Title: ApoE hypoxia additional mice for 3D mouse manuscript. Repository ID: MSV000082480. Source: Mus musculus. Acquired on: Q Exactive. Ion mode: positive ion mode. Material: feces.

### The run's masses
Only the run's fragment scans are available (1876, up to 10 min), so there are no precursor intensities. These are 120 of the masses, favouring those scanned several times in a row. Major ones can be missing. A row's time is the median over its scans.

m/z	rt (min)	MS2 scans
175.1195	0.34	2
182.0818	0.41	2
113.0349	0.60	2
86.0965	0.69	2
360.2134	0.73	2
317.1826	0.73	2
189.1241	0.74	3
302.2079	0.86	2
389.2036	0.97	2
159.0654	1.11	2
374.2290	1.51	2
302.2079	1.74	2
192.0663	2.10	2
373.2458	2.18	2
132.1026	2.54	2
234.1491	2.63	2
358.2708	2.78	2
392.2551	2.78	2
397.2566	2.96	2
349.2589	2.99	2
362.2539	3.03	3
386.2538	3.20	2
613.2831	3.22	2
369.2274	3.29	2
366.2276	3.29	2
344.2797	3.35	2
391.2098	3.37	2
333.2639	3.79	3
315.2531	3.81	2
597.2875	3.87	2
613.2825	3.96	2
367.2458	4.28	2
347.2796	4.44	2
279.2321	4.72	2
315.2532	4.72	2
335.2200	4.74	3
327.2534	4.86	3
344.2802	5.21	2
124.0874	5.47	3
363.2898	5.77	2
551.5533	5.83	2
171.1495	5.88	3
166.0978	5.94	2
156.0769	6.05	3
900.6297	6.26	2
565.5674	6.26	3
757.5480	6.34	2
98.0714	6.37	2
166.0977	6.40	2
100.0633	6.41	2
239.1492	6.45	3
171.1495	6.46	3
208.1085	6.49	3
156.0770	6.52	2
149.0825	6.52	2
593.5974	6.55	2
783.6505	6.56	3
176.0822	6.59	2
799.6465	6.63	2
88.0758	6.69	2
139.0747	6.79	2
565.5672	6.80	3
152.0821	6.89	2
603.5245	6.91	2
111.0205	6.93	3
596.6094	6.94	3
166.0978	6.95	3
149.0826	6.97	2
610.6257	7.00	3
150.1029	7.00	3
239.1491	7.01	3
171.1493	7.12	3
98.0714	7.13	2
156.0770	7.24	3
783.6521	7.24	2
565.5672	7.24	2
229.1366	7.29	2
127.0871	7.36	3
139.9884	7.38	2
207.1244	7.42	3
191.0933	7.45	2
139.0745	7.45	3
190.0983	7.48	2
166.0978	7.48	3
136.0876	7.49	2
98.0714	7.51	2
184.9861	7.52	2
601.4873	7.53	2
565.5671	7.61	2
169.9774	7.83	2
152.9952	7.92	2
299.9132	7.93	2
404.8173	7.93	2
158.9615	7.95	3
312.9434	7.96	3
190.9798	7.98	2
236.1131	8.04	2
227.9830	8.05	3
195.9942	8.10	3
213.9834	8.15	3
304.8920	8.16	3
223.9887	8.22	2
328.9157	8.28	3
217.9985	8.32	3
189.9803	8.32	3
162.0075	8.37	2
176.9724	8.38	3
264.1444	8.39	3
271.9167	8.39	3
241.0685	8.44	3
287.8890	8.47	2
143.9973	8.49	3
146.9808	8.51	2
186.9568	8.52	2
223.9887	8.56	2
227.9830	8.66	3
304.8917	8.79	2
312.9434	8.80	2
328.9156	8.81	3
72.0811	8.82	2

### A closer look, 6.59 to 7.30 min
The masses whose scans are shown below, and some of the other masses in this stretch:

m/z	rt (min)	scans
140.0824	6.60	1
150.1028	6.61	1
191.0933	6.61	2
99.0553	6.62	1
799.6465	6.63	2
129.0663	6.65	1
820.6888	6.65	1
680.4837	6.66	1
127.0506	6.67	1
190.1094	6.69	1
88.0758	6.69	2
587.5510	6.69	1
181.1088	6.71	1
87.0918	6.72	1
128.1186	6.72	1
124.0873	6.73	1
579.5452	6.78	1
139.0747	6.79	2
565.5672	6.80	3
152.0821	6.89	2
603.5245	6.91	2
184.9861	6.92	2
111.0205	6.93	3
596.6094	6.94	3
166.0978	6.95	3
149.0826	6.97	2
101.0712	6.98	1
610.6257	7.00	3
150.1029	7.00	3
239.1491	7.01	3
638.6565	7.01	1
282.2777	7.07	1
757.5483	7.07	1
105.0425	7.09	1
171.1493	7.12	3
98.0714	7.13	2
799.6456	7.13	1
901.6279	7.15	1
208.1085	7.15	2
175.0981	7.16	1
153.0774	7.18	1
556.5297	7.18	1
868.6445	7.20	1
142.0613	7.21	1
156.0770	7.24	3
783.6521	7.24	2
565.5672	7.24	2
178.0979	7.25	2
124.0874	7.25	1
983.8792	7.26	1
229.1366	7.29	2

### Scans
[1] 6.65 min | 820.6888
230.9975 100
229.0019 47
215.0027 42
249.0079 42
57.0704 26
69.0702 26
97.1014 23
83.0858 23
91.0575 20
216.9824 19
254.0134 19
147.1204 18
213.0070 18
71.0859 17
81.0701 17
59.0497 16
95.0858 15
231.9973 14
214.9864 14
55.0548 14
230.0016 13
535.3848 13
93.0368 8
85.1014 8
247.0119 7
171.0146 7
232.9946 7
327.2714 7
Fragments with one fitting formula: 97.1014 C7H13+, 95.0858 C7H11+, 85.1014 C6H13+, 83.0858 C6H11+, 81.0701 C6H9+, 71.0859 C5H11+, 69.0702 C5H9+, 59.0497 C3H7O+, 57.0704 C4H9+, 55.0548 C4H7+. No formula scored well. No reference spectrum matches.

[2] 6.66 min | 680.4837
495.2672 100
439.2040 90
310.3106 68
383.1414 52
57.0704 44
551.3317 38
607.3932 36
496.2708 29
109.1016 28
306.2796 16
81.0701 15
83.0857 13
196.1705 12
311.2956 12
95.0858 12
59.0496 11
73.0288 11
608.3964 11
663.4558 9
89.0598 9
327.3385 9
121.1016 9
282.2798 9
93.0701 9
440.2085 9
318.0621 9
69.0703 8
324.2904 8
Fragments with one fitting formula: 121.1016 C9H13+, 109.1016 C8H13+, 95.0858 C7H11+, 93.0701 C7H9+, 89.0598 C4H9O2+, 83.0857 C6H11+, 81.0701 C6H9+, 73.0288 C3H5O2+, 69.0703 C5H9+, 59.0496 C3H7O+, 57.0704 C4H9+. No formula scored well. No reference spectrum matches.

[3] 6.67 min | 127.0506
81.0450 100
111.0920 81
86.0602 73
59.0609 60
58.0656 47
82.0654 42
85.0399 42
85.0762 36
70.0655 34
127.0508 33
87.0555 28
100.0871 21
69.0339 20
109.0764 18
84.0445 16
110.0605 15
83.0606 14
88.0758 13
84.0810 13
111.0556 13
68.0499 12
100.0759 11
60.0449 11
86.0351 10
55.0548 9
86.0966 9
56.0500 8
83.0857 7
C5H7N2O2+; most likely C5H6N2O2 as [M+H]+. No structure assigned.

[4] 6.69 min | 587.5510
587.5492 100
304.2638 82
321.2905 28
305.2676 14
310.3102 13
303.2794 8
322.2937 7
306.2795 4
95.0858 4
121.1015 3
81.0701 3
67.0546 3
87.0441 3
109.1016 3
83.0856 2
Tentatively N-[2-(hexadecanoylamino)ethyl]octadecanamide, CCCCCCCCCCCCCCCCCC(=O)NCCNC(=O)CCCCCCCCCCCCCCC or a related isomer (C36H72N2O2, [M+Na]+). Another ion of the same compound would help confirm this.
Annotated peaks: 95.0858: C7H11+; 121.1015: C9H13+; 303.2794: C20H35N2+; 304.2638: C20H34NO+; 306.2795: C20H36NO+; 321.2905: C20H37N2O+; 587.5492: C36H72N2NaO2+ precursor

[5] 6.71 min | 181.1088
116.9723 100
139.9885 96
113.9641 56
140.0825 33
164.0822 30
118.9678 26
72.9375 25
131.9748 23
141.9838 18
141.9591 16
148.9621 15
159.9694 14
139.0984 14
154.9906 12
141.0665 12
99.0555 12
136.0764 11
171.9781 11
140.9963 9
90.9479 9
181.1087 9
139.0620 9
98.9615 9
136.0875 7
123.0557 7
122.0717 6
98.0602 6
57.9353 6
Composition C8H13N4O+; not identified further. Another ion of the same compound would help confirm this. Much of the strong signal is not assigned to this ion.

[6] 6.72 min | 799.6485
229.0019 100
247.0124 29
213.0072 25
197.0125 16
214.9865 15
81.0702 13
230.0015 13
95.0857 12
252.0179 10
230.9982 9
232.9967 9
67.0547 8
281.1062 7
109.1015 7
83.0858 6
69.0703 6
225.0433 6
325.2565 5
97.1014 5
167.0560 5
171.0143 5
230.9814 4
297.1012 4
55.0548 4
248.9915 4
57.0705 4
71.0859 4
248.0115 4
Fragments with one fitting formula: 109.1015 C8H13+, 97.1014 C7H13+, 95.0857 C7H11+, 83.0858 C6H11+, 81.0702 C6H9+, 69.0703 C5H9+, 67.0547 C5H7+. No formula scored well. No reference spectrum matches.

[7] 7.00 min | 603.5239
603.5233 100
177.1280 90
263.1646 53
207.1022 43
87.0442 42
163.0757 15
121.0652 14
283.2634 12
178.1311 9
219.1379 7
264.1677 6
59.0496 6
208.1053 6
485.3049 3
Fragments with one fitting formula: 121.0652 C8H9O+, 87.0442 C4H7O2+, 59.0496 C3H7O+. No formula scored well. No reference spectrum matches.

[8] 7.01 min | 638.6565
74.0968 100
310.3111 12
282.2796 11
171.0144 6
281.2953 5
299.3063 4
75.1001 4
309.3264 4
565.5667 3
Formula candidates: C40H84N3O2+, score 0.52. Assuming C40H84N3O2+: assigned product ions: 310.3111 C20H40NO+, 282.2796 C18H36NO+, 281.2953 C18H37N2+, 74.0968 C4H12N+. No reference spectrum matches.

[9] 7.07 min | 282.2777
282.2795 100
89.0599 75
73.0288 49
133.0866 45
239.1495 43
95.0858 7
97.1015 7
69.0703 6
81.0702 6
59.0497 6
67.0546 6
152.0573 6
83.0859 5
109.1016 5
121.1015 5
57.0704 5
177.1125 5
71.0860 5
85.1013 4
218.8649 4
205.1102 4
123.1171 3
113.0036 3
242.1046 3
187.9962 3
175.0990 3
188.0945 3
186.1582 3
Fragments with one fitting formula: 109.1016 C8H13+, 97.1015 C7H13+, 95.0858 C7H11+, 85.1013 C6H13+, 83.0859 C6H11+, 81.0702 C6H9+, 73.0288 C3H5O2+, 71.0860 C5H11+, 69.0703 C5H9+, 67.0546 C5H7+, 59.0497 C3H7O+, 57.0704 C4H9+. No formula scored well. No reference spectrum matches.

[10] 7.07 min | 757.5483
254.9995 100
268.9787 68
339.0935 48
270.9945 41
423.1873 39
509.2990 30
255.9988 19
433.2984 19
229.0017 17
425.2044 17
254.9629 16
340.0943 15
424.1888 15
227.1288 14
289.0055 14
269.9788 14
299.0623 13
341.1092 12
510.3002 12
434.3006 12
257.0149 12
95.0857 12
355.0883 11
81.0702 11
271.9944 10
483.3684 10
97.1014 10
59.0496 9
Fragments with one fitting formula: 97.1014 C7H13+, 95.0857 C7H11+, 81.0702 C6H9+, 59.0496 C3H7O+. No formula scored well. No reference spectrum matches.

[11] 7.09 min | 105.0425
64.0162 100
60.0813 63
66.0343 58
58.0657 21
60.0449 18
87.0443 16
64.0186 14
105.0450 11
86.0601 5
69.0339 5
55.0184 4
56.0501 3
Composition C4H6N2Na+; not identified further. Another ion of the same compound would help confirm this.
Annotated peaks: 64.0162: C2H3NNa+ loss of C2H3N; 64.0186: C4H2N+; 66.0343: C4H4N+ loss of H2NNa

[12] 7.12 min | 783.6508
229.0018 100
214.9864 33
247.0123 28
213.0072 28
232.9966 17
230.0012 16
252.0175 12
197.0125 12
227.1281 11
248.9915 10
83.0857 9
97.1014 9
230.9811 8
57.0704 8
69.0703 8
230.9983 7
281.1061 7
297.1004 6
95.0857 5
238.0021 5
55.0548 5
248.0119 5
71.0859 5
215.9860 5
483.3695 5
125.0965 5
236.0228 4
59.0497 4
Fragments with one fitting formula: 97.1014 C7H13+, 95.0857 C7H11+, 83.0857 C6H11+, 69.0703 C5H9+, 57.0704 C4H9+, 55.0548 C4H7+. No formula scored well. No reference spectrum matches.

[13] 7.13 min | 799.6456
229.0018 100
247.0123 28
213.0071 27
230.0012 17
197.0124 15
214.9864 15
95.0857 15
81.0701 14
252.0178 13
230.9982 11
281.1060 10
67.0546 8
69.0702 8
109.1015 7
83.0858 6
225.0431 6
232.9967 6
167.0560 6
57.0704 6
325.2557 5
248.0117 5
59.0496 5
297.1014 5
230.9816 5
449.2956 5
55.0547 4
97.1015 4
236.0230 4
Fragments with one fitting formula: 109.1015 C8H13+, 95.0857 C7H11+, 83.0858 C6H11+, 81.0701 C6H9+, 69.0702 C5H9+, 67.0546 C5H7+, 59.0496 C3H7O+, 57.0704 C4H9+. No formula scored well. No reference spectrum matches.

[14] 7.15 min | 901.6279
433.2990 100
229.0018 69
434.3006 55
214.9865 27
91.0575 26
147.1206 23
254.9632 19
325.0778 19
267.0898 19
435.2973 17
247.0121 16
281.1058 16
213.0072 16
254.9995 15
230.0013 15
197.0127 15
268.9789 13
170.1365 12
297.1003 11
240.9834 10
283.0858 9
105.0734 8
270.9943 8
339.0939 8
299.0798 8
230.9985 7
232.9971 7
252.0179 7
No formula scored well. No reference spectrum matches.

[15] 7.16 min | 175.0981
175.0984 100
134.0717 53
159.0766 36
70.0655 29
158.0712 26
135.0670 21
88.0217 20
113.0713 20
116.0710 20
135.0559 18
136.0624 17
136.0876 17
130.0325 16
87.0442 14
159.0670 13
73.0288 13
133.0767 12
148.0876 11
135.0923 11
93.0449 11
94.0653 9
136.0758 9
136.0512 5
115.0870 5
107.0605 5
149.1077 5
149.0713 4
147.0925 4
Composition C9H11N4+; not identified further.
Annotated peaks: 70.0655: C4H8N+; 93.0449: C5H5N2+ loss of C4H6N2; 94.0653: C6H8N+ loss of C3H3N3; 107.0605: C6H7N2+ loss of C3H4N2; 133.0767: C8H9N2+ loss of CH2N2; 134.0717: C7H8N3+ loss of C2H3N; 135.0670: C6H7N4+ loss of C3H4; 135.0923: C8H11N2+ loss of CN2; 136.0876: C7H10N3+ loss of C2HN; 148.0876: C8H10N3+ loss of HCN; 158.0712: C9H8N3+ loss of NH3; 159.0670: C8H7N4+ loss of CH4; 175.0984: C9H11N4+ precursor

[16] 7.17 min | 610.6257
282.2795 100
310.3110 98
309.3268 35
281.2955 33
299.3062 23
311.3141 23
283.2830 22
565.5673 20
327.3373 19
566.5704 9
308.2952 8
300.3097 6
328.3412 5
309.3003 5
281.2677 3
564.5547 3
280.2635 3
Composition C38H80N3O2+; not identified further. Another ion of the same compound would help confirm this.
Annotated peaks: 281.2955: C18H37N2+; 282.2795: C18H36NO+; 299.3062: C18H39N2O+; 308.2952: C20H38NO+; 309.3268: C20H41N2+; 310.3110: C20H40NO+; 327.3373: C20H43N2O+; 565.5673: C36H73N2O2+ loss of C2H7N

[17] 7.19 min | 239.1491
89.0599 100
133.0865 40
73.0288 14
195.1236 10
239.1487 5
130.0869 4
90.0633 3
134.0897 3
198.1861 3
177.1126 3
Composition C10H23O6+; not identified further.
Annotated peaks: 73.0288: C3H5O2+; 89.0599: C4H9O2+; 133.0865: C6H13O3+; 195.1236: C8H19O5+ loss of C2H4O; 239.1487: C10H23O6+ precursor

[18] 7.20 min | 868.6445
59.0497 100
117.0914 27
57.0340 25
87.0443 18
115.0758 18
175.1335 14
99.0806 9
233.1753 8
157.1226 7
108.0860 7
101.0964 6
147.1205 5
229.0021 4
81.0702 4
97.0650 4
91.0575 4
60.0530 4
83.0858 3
Fragments with one fitting formula: 157.1226 C9H17O2+, 117.0914 C6H13O2+, 115.0758 C6H11O2+, 101.0964 C6H13O+, 99.0806 C6H11O+, 87.0443 C4H7O2+, 59.0497 C3H7O+, 57.0340 C3H5O+. No formula scored well. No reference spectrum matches.

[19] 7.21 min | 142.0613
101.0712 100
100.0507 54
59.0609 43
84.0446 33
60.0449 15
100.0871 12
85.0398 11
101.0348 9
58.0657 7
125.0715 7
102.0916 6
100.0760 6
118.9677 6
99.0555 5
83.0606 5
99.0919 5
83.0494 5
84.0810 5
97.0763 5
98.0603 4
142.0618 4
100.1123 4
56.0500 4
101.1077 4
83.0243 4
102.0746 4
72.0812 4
Ion formula probably C5H8N3O2+.
Annotated peaks: 58.0657: C3H8N+ loss of C2N2O2; 59.0609: C2H7N2+ loss of C3HNO2; 60.0449: C2H6NO+ loss of C3H2N2O; 83.0606: C4H7N2+ loss of CHNO2; 84.0446: C4H6NO+ loss of CH2N2O; 85.0398: C3H5N2O+ loss of C2H3NO; 99.0555: C4H7N2O+ loss of HNCO; 100.0507: C3H6N3O+ loss of C2H2O; 101.0348: C3H5N2O2+ loss of C2H3N; 142.0618: C5H8N3O2+ precursor

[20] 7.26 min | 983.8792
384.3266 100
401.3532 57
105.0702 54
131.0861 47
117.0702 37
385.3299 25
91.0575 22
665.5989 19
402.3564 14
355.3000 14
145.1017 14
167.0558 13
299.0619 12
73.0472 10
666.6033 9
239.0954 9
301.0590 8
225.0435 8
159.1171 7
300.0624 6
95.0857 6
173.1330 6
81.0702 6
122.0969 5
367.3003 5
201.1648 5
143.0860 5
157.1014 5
Fragments with one fitting formula: 173.1330 C13H17+, 159.1171 C12H15+, 157.1014 C12H13+, 145.1017 C11H13+, 143.0860 C11H11+, 131.0861 C10H11+, 122.0969 C8H12N+, 117.0702 C9H9+, 105.0702 C8H9+, 95.0857 C7H11+, 81.0702 C6H9+. No formula scored well. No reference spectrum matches.

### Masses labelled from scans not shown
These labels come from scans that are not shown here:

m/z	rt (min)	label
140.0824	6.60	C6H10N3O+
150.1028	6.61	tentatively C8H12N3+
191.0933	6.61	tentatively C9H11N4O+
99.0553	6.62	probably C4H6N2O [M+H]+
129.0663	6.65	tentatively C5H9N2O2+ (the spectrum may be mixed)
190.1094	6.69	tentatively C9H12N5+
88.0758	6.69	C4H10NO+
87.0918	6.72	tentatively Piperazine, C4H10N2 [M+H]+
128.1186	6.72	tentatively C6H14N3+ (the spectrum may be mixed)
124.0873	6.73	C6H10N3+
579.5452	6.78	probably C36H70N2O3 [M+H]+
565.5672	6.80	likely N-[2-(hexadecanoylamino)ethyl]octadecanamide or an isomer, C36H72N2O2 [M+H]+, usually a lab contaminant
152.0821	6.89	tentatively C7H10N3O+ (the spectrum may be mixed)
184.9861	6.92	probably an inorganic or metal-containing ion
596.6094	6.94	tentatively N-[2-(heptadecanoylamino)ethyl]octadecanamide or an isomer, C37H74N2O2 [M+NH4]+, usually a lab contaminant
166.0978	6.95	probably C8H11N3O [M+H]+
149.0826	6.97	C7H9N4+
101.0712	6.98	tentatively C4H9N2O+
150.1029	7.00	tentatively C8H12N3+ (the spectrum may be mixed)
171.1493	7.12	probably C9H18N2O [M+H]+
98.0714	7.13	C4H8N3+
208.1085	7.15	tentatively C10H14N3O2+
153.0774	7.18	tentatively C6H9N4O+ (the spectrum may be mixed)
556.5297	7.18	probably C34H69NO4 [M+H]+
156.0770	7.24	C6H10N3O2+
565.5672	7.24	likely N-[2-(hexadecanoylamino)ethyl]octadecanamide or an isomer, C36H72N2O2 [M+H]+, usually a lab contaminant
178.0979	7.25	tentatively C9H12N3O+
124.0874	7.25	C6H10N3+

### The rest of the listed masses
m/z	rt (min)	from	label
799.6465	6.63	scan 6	unassigned
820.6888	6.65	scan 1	unassigned
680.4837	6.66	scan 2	unassigned
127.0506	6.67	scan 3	probably C5H6N2O2 [M+H]+
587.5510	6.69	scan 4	tentatively N-[2-(hexadecanoylamino)ethyl]octadecanamide or an isomer, C36H72N2O2 [M+Na]+, usually a lab contaminant
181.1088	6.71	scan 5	probably C8H13N4O+ (the spectrum may be mixed)
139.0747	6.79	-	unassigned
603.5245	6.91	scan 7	unassigned
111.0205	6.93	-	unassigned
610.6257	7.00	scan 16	probably C38H80N3O2+
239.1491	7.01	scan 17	C10H23O6+
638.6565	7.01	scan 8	unassigned
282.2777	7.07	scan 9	unassigned
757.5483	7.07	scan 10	unassigned
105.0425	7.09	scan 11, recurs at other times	probably C4H6N2Na+ (perhaps background, or a peak's tail)
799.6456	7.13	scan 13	unassigned
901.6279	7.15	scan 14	unassigned
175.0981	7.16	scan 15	C9H11N4+
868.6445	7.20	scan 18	unassigned
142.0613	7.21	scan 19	tentatively C5H8N3O2+
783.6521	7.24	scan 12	unassigned
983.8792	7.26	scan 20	unassigned
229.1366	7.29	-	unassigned